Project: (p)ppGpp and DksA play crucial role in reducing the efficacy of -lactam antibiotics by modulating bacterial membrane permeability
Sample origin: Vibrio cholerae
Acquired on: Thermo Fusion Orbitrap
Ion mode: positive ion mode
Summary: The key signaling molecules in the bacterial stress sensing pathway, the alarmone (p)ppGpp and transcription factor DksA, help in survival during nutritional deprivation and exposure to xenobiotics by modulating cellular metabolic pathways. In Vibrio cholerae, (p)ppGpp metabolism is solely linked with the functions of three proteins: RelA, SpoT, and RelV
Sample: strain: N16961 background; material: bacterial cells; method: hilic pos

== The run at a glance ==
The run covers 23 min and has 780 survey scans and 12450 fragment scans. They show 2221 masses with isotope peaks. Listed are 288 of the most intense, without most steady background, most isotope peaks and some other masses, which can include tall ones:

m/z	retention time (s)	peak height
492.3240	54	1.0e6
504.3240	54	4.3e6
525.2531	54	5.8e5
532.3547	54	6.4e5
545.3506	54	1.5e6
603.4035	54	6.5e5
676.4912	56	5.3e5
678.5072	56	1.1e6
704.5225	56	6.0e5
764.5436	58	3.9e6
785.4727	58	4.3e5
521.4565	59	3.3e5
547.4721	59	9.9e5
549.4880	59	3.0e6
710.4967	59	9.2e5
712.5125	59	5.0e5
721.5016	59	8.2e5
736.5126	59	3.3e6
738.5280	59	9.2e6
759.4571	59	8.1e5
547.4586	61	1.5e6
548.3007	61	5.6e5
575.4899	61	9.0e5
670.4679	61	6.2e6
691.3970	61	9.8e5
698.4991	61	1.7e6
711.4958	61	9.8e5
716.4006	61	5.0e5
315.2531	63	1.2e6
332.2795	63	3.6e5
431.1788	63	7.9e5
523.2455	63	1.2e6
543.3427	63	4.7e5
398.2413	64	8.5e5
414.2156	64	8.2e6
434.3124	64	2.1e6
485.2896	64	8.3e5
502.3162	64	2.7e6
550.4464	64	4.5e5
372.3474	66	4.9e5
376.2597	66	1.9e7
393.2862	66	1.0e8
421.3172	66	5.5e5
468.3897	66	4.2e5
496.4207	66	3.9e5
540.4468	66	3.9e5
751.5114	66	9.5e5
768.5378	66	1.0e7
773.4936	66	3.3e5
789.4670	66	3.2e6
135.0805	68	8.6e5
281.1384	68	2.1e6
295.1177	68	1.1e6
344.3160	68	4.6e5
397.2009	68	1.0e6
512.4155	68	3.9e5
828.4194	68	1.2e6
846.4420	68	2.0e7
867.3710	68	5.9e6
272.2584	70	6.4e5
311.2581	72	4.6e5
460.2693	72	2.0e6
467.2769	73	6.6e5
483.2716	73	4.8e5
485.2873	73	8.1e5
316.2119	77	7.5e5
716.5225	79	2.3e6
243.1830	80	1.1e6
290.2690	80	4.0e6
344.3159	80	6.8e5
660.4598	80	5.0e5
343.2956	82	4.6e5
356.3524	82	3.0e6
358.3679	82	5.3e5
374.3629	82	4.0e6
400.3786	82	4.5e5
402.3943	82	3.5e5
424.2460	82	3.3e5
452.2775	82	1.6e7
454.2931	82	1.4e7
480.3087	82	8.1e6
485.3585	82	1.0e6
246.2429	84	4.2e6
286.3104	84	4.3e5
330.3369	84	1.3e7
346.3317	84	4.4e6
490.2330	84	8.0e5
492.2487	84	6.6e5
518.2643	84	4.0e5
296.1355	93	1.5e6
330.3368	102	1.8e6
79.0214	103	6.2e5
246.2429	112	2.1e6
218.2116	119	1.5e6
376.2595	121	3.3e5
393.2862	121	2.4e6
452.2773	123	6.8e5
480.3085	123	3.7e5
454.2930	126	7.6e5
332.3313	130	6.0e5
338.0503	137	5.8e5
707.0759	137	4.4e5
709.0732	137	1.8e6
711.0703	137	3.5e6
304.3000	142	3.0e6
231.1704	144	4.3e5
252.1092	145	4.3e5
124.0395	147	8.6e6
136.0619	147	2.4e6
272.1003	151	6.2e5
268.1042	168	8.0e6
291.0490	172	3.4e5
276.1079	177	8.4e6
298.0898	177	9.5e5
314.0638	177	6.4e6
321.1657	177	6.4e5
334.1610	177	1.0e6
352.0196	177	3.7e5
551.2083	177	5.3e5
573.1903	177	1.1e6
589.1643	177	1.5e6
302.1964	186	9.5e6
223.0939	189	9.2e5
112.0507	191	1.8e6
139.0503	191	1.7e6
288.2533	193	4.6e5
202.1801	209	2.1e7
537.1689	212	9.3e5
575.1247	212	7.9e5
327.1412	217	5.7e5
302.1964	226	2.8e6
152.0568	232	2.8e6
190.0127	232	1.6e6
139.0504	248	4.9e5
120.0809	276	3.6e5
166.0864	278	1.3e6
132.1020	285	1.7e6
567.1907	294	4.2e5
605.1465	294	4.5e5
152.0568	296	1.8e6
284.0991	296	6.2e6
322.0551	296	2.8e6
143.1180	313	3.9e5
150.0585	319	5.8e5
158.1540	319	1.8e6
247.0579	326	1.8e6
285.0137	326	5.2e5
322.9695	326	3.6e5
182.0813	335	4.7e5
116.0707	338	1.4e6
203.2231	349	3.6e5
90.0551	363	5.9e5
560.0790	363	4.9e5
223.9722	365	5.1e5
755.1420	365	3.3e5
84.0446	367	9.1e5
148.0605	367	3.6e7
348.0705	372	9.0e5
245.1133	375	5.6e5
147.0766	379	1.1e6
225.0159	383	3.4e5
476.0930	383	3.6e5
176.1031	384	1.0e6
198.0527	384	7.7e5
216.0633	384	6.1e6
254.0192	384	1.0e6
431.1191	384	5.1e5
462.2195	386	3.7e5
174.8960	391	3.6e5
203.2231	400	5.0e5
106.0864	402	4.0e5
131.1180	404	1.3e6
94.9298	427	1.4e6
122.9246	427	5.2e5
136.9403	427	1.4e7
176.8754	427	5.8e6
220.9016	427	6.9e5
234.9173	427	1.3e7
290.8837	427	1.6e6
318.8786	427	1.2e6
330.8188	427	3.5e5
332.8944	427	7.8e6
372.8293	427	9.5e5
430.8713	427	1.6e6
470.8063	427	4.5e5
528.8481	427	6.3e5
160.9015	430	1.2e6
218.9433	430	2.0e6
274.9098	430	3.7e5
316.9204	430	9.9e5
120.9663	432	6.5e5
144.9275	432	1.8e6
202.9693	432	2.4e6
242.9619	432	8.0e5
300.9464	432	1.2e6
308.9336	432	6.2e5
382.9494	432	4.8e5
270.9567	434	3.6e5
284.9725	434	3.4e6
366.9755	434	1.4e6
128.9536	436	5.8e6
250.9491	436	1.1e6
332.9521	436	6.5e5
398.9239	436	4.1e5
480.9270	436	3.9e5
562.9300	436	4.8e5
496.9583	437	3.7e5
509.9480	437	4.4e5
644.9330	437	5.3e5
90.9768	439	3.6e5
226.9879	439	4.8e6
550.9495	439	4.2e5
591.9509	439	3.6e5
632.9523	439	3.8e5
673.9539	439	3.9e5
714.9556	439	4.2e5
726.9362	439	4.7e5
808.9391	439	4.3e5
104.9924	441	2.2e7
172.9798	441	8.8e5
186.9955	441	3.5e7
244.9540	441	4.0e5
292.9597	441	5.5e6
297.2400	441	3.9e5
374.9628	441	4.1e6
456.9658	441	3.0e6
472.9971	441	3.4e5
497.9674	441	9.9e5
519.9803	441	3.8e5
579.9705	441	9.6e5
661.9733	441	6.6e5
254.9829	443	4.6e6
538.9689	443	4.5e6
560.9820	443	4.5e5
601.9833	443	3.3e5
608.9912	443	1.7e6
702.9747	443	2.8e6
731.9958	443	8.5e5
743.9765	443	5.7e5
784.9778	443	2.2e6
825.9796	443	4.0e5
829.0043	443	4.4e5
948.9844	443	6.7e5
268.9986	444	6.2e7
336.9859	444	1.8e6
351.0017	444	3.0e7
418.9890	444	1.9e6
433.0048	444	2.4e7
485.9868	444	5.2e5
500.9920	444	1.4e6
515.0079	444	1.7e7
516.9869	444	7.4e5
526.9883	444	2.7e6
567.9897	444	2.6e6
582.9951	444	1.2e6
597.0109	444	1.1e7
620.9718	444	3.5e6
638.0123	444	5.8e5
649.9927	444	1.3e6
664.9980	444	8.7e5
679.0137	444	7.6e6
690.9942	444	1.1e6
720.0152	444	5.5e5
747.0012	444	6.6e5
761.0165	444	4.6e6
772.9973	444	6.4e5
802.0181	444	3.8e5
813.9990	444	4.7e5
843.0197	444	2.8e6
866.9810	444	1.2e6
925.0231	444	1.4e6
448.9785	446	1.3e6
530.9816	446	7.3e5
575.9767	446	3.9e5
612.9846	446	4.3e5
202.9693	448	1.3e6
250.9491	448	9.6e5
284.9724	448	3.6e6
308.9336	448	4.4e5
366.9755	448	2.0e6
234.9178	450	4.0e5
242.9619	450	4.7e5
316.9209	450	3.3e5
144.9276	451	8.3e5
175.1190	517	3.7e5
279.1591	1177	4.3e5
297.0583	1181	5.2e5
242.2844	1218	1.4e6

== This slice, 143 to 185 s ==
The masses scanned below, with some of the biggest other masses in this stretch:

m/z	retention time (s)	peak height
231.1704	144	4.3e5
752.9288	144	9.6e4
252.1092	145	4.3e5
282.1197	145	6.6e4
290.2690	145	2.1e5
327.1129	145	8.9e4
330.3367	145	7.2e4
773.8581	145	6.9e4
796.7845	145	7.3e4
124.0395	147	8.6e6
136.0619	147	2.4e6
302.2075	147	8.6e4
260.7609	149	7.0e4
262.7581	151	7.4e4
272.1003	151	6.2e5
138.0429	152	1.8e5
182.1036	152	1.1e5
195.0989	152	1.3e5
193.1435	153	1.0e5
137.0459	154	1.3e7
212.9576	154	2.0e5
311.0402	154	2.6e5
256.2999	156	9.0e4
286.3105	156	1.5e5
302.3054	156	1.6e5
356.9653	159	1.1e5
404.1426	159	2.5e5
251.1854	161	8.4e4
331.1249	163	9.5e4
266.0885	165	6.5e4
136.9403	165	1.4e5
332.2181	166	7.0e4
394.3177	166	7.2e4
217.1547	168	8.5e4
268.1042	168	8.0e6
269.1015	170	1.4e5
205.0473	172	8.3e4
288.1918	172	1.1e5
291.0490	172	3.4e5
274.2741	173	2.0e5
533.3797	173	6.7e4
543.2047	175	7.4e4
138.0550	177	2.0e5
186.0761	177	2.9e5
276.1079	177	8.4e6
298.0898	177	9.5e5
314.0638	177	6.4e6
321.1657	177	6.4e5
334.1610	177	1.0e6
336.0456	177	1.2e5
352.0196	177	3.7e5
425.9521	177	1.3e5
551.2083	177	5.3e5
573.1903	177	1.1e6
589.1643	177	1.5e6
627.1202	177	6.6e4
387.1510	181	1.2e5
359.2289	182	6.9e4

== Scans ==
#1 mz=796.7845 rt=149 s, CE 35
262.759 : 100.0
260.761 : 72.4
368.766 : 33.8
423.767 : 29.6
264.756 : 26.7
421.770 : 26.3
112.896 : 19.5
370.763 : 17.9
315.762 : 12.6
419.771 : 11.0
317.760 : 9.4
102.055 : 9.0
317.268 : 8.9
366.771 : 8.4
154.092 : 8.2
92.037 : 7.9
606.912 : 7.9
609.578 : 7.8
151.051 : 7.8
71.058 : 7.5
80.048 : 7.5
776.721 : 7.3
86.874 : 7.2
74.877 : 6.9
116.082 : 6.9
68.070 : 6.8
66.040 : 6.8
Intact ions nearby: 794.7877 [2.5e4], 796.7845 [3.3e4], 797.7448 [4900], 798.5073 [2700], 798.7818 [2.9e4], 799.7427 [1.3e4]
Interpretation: No formula scored well. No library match.

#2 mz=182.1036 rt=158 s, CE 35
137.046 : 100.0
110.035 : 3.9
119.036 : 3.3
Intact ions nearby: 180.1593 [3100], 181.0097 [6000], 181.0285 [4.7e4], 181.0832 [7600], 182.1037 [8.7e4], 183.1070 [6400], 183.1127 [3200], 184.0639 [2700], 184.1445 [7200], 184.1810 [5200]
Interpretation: Best ion formula, uncertain: C7H12N5O+.
Fragment ions: m/z 137.046 C5H5N4O+ (loss of C2H7N)

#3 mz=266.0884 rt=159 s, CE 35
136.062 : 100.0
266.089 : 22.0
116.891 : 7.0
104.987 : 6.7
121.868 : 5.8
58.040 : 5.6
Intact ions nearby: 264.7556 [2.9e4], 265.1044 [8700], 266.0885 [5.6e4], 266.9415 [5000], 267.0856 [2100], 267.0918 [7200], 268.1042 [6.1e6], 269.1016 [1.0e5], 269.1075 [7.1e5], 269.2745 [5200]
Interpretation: Likely formula C10H11N5O4 ([M+H]+, ion C10H12N5O4+).
Fragment ions: m/z 136.062 C5H6N5+; m/z 266.089 C10H12N5O4+ (precursor)

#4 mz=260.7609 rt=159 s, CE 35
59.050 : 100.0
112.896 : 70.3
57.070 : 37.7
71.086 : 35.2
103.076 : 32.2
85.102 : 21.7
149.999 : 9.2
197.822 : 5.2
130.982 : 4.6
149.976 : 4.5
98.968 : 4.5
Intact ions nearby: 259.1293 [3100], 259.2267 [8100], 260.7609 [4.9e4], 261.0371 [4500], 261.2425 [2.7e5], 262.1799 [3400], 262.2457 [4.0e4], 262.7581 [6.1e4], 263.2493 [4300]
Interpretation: No formula scored well. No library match. The spectrum may be mixed.

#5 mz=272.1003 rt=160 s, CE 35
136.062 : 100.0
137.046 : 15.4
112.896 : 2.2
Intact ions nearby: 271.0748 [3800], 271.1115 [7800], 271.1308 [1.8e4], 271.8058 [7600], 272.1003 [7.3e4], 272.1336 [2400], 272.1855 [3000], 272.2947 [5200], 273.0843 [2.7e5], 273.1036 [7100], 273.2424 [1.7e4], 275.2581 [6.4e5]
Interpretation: No formula scored well. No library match.

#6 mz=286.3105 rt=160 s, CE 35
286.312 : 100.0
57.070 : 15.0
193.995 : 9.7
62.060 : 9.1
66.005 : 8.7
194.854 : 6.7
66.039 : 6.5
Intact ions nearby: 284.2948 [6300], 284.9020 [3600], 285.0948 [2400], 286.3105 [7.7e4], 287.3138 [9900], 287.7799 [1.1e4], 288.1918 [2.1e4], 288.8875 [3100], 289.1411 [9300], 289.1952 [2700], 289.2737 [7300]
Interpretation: [M+H]+ of C18H39NO; a weak lead is 2-hexadecoxyethanamine, CCCCCCCCCCCCCCCCOCCN or something close to it.

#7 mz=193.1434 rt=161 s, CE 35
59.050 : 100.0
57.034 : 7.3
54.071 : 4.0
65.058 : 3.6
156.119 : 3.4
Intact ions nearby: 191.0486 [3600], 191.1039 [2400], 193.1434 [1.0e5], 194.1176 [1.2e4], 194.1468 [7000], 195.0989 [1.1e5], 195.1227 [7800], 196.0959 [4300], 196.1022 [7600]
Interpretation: Likely formula C9H20O4 ([M+H]+, ion C9H21O4+).
Fragment ions: m/z 57.034 C3H5O+; m/z 59.050 C3H7O+

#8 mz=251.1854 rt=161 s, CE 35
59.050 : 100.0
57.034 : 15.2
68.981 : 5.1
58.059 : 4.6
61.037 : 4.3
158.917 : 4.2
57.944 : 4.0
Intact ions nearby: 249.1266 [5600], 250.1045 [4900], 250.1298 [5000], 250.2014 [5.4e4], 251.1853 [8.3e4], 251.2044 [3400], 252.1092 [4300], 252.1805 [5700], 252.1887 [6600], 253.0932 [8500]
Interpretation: [M+H]+ of C12H26O5; best candidate, uncertain: Tetrapropylene glycol, CC(O)COC(C)COC(C)COC(C)CO.
Chance of each structure for C12H26O5 [M+H]+: Tetrapropylene glycol, CC(O)COC(C)COC(C)COC(C)CO (51%); CC(O)COC(C)COCC(C)OCC(C)O (6%); 1-[2-[2-(2-hydroxypropoxy)propoxy]propoxy]propan-2-ol, CC(O)COCC(C)OCC(C)OCC(C)O (5%); CC(O)COCC(C)OC(C)COCC(C)O (5%); 3-[3-[3-(3-hydroxypropoxy)propoxy]propoxy]propan-1-ol, OCCCOCCCOCCCOCCCO (5%); other (28%)
Fragment ions: m/z 57.034 C3H5O+; m/z 59.050 C3H7O+

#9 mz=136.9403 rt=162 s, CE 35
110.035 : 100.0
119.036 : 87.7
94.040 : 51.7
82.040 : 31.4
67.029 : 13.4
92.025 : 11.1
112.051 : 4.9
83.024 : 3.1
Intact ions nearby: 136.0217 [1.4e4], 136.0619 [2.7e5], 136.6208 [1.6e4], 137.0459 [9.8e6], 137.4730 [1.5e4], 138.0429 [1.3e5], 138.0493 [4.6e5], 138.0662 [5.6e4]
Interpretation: No formula scored well. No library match. The spectrum may be mixed.

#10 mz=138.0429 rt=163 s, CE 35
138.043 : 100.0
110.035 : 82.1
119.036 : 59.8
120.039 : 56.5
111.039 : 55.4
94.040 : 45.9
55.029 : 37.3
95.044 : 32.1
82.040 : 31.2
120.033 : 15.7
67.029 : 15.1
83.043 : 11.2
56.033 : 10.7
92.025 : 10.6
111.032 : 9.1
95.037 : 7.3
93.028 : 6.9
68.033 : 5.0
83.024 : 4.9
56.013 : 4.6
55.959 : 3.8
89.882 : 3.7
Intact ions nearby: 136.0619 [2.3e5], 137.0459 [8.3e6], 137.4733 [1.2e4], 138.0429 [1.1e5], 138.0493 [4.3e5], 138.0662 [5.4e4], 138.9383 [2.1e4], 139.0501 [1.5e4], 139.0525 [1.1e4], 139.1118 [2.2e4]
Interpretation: No formula scored well. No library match. The spectrum may be mixed.

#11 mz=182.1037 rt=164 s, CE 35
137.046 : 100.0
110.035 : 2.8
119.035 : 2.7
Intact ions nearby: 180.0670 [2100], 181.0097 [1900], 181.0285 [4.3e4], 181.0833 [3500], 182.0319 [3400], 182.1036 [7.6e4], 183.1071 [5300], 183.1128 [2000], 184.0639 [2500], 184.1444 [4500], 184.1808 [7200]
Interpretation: Best ion formula, uncertain: C7H12N5O+.
Fragment ions: m/z 137.046 C5H5N4O+ (loss of C2H7N)

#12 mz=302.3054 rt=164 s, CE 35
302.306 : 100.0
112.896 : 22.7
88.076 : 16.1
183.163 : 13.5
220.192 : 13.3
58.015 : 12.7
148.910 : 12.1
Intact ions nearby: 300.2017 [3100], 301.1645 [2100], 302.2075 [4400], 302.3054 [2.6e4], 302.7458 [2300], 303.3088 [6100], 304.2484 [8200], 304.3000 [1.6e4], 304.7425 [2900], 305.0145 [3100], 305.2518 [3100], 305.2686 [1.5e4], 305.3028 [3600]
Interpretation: Best ion formula, uncertain: C18H40NO2+.

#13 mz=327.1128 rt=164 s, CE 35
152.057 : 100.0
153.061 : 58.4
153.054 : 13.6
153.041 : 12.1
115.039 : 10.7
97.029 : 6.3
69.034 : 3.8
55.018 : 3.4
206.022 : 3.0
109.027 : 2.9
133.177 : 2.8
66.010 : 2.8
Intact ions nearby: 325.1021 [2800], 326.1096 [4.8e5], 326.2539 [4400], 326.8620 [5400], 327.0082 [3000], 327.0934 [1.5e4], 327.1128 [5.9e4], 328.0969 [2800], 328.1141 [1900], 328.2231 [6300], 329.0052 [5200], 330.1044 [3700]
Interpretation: Best ion formula, uncertain: C12H16N5O6+. What was isolated is the M+1 isotope of that ion.

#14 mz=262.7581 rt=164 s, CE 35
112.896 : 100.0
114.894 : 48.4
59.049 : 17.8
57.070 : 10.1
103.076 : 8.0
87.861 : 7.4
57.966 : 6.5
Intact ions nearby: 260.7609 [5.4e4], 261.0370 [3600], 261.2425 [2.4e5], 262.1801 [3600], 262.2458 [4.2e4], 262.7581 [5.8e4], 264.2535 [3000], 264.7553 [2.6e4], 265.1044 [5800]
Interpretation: No formula scored well. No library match.

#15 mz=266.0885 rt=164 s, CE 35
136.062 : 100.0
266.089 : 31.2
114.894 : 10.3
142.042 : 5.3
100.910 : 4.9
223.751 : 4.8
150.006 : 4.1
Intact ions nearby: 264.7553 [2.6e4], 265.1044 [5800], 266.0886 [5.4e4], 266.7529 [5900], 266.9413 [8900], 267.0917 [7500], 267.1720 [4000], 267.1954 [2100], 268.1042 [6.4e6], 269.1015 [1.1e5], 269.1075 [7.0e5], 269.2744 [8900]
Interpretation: Likely formula C10H11N5O4 ([M+H]+, ion C10H12N5O4+).
Chance of each structure for C10H11N5O4 [M+H]+: 5'-dehydroadenosine, Nc1ncnc2c1ncn2C1OC(C=O)C(O)C1O (44%); Adenosine dialdehyde, Nc1ncnc2c1ncn2C(C=O)OC(C=O)CO (11%); Nc1ncnc2c1ncn2C1OC(CO)C2OOC21 (4%); other (41%)
Fragment ions: m/z 136.062 C5H6N5+; m/z 266.089 C10H12N5O4+ (precursor)

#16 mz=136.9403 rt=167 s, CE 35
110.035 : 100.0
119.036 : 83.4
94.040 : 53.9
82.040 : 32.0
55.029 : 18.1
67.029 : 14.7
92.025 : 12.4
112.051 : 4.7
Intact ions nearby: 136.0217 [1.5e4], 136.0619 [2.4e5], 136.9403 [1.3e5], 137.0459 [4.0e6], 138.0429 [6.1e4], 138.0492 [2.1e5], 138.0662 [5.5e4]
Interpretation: No formula scored well. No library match. The spectrum may be mixed.

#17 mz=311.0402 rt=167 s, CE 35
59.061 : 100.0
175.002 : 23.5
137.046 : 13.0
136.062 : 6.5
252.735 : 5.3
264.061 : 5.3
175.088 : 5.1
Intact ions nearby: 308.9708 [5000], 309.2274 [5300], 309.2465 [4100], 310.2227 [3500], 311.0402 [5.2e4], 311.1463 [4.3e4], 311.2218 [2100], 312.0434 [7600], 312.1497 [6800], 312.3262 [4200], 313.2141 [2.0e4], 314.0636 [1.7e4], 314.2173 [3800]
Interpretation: The ion is C10H8KN8O2+. This ion alone may not settle the call.

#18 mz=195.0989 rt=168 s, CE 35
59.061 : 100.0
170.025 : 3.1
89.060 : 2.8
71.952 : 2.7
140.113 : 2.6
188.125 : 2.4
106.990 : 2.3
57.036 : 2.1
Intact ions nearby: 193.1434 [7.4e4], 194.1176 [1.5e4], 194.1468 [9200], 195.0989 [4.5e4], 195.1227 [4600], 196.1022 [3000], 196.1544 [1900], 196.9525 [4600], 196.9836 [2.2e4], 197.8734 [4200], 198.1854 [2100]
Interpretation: No formula scored well. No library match.

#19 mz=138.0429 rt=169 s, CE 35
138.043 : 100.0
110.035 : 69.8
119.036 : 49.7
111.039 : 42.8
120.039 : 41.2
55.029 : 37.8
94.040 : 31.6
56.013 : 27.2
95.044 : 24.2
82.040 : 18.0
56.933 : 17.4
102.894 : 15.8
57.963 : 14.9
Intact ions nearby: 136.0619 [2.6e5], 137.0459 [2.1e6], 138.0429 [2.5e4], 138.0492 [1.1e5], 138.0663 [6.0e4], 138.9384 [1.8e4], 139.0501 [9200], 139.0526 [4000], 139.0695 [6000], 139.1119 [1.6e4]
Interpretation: No formula scored well. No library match. The spectrum may be mixed.

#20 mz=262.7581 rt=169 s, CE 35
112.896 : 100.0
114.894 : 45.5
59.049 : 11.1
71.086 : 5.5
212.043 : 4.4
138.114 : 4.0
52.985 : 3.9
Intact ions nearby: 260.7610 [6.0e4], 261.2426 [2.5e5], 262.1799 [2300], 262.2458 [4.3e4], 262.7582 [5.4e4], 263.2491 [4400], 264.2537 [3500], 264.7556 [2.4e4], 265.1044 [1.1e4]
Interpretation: Likely inorganic or metal-containing ion. This scan alone may not settle the call.

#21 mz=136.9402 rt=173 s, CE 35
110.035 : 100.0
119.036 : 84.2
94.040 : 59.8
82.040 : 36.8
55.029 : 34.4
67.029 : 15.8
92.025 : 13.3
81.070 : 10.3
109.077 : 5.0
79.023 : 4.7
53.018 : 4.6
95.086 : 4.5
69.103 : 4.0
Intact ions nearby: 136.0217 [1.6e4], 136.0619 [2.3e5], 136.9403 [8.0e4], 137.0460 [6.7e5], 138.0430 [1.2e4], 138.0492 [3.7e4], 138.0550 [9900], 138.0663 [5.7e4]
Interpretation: No formula scored well. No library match. The spectrum may be mixed.

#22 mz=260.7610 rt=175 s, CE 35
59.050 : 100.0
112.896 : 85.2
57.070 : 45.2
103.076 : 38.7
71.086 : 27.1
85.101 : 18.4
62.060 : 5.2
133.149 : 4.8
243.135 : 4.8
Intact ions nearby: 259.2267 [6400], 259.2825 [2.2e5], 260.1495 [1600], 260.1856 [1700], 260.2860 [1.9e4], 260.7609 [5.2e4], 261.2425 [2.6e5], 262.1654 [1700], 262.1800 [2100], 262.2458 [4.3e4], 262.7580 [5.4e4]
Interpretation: No formula scored well. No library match. The spectrum may be mixed.

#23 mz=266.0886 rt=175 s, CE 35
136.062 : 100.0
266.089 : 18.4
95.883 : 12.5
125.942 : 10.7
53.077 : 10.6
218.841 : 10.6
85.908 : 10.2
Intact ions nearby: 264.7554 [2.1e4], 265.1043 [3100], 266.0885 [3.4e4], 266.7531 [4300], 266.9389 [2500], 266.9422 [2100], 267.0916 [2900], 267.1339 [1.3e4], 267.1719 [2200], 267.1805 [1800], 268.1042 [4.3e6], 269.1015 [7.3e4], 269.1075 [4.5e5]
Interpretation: Best ion formula, uncertain: C10H12N5O4+.
Chance of each structure for C10H11N5O4 [M+H]+: 5'-dehydroadenosine, Nc1ncnc2c1ncn2C1OC(C=O)C(O)C1O (44%); Adenosine dialdehyde, Nc1ncnc2c1ncn2C(C=O)OC(C=O)CO (5%); other (51%)
Fragment ions: m/z 136.062 C5H6N5+; m/z 266.089 C10H12N5O4+ (precursor)

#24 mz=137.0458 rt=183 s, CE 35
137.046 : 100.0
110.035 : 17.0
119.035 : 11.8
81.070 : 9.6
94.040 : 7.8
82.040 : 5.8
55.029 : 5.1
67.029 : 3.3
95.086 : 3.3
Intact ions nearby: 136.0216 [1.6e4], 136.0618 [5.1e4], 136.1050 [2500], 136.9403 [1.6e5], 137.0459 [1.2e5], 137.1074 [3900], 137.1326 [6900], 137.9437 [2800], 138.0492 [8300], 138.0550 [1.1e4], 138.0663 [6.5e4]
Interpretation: C5H4N4O, seen as [M+H]+. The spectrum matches Hypoxanthine, O=c1[nH]cnc2[nH]cnc12 (MSI level 2).
Fragment ions: m/z 55.029 C2H3N2+ (loss of C3H2N2O); m/z 67.029 C3H3N2+ (loss of C2H2N2O); m/z 82.040 C3H4N3+ (loss of C2HNO); m/z 94.040 C4H4N3+ (loss of HNCO); m/z 110.035 C4H4N3O+ (loss of HCN); m/z 119.035 C5H3N4+ (loss of H2O); m/z 137.046 C5H5N4O+ (precursor)

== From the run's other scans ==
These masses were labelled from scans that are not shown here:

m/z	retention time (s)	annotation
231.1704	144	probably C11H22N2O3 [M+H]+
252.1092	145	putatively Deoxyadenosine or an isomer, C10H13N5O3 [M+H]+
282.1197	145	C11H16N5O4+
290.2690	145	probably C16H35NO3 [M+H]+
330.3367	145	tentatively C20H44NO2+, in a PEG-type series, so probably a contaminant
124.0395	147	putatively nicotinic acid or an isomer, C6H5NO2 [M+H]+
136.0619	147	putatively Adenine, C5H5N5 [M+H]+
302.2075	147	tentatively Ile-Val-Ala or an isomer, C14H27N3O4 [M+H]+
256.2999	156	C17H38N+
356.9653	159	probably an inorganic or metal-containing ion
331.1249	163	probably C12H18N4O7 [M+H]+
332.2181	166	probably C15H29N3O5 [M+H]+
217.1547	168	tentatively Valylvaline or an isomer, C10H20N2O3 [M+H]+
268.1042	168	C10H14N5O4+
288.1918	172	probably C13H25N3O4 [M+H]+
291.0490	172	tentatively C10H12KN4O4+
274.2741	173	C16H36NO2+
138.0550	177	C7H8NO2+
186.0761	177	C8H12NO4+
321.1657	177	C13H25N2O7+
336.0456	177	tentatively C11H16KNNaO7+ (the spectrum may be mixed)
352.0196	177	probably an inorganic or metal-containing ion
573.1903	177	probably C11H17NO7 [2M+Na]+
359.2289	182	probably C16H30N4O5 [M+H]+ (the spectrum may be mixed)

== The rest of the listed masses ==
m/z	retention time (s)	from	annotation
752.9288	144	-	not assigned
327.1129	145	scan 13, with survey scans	probably an isotope peak of 326.1096
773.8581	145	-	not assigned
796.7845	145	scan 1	not assigned
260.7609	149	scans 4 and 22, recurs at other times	not assigned (perhaps background, or a peak's tail)
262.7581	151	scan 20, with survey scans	probably an isotope peak of 260.7609
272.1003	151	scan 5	not assigned
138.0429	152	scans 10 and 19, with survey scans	probably an isotope peak of 137.0459
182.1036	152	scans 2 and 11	tentatively C7H12N5O+
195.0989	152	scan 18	not assigned
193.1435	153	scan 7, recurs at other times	probably C9H20O4 [M+H]+ (perhaps background, or a peak's tail)
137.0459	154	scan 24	putatively Hypoxanthine, C5H4N4O [M+H]+
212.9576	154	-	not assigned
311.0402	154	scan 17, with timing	probably [2M+K]+ of the molecule that gives 137.0459 (putatively Hypoxanthine)
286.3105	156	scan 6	tentatively 2-hexadecoxyethanamine or an isomer, C18H39NO [M+H]+, usually a lab contaminant
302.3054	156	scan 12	tentatively C18H40NO2+
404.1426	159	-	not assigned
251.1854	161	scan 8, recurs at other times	tentatively Tetrapropylene glycol, C12H26O5 [M+H]+, usually a lab contaminant (perhaps background, or a peak's tail)
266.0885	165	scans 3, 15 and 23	probably C10H11N5O4 [M+H]+
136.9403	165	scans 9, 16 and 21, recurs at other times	not assigned (perhaps background, or a peak's tail)
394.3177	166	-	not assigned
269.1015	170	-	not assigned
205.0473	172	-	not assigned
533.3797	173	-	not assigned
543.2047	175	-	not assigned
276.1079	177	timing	probably [M+H]+ of the molecule that gives 573.1903 (C11H17NO7)
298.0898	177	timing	probably [M+Na]+ of the molecule that gives 573.1903 (C11H17NO7)
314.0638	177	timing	probably [M+K]+ of the molecule that gives 573.1903 (C11H17NO7)
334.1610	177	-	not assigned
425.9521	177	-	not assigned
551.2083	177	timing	probably [2M+H]+ of the molecule that gives 573.1903 (C11H17NO7)
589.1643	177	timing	probably [2M+K]+ of the molecule that gives 573.1903 (C11H17NO7)
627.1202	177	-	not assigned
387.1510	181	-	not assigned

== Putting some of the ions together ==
- At 154 s, 2 masses probably come from one molecule, putatively Hypoxanthine (C5H4N4O): 137.0459 [M+H]+ and 311.0402 [2M+K]+.
- At 177 s, 6 masses probably come from one molecule, C11H17NO7: 573.1903 [2M+Na]+, 276.1079 [M+H]+, 298.0898 [M+Na]+, 314.0638 [M+K]+, 551.2083 [2M+H]+ and 589.1643 [2M+K]+.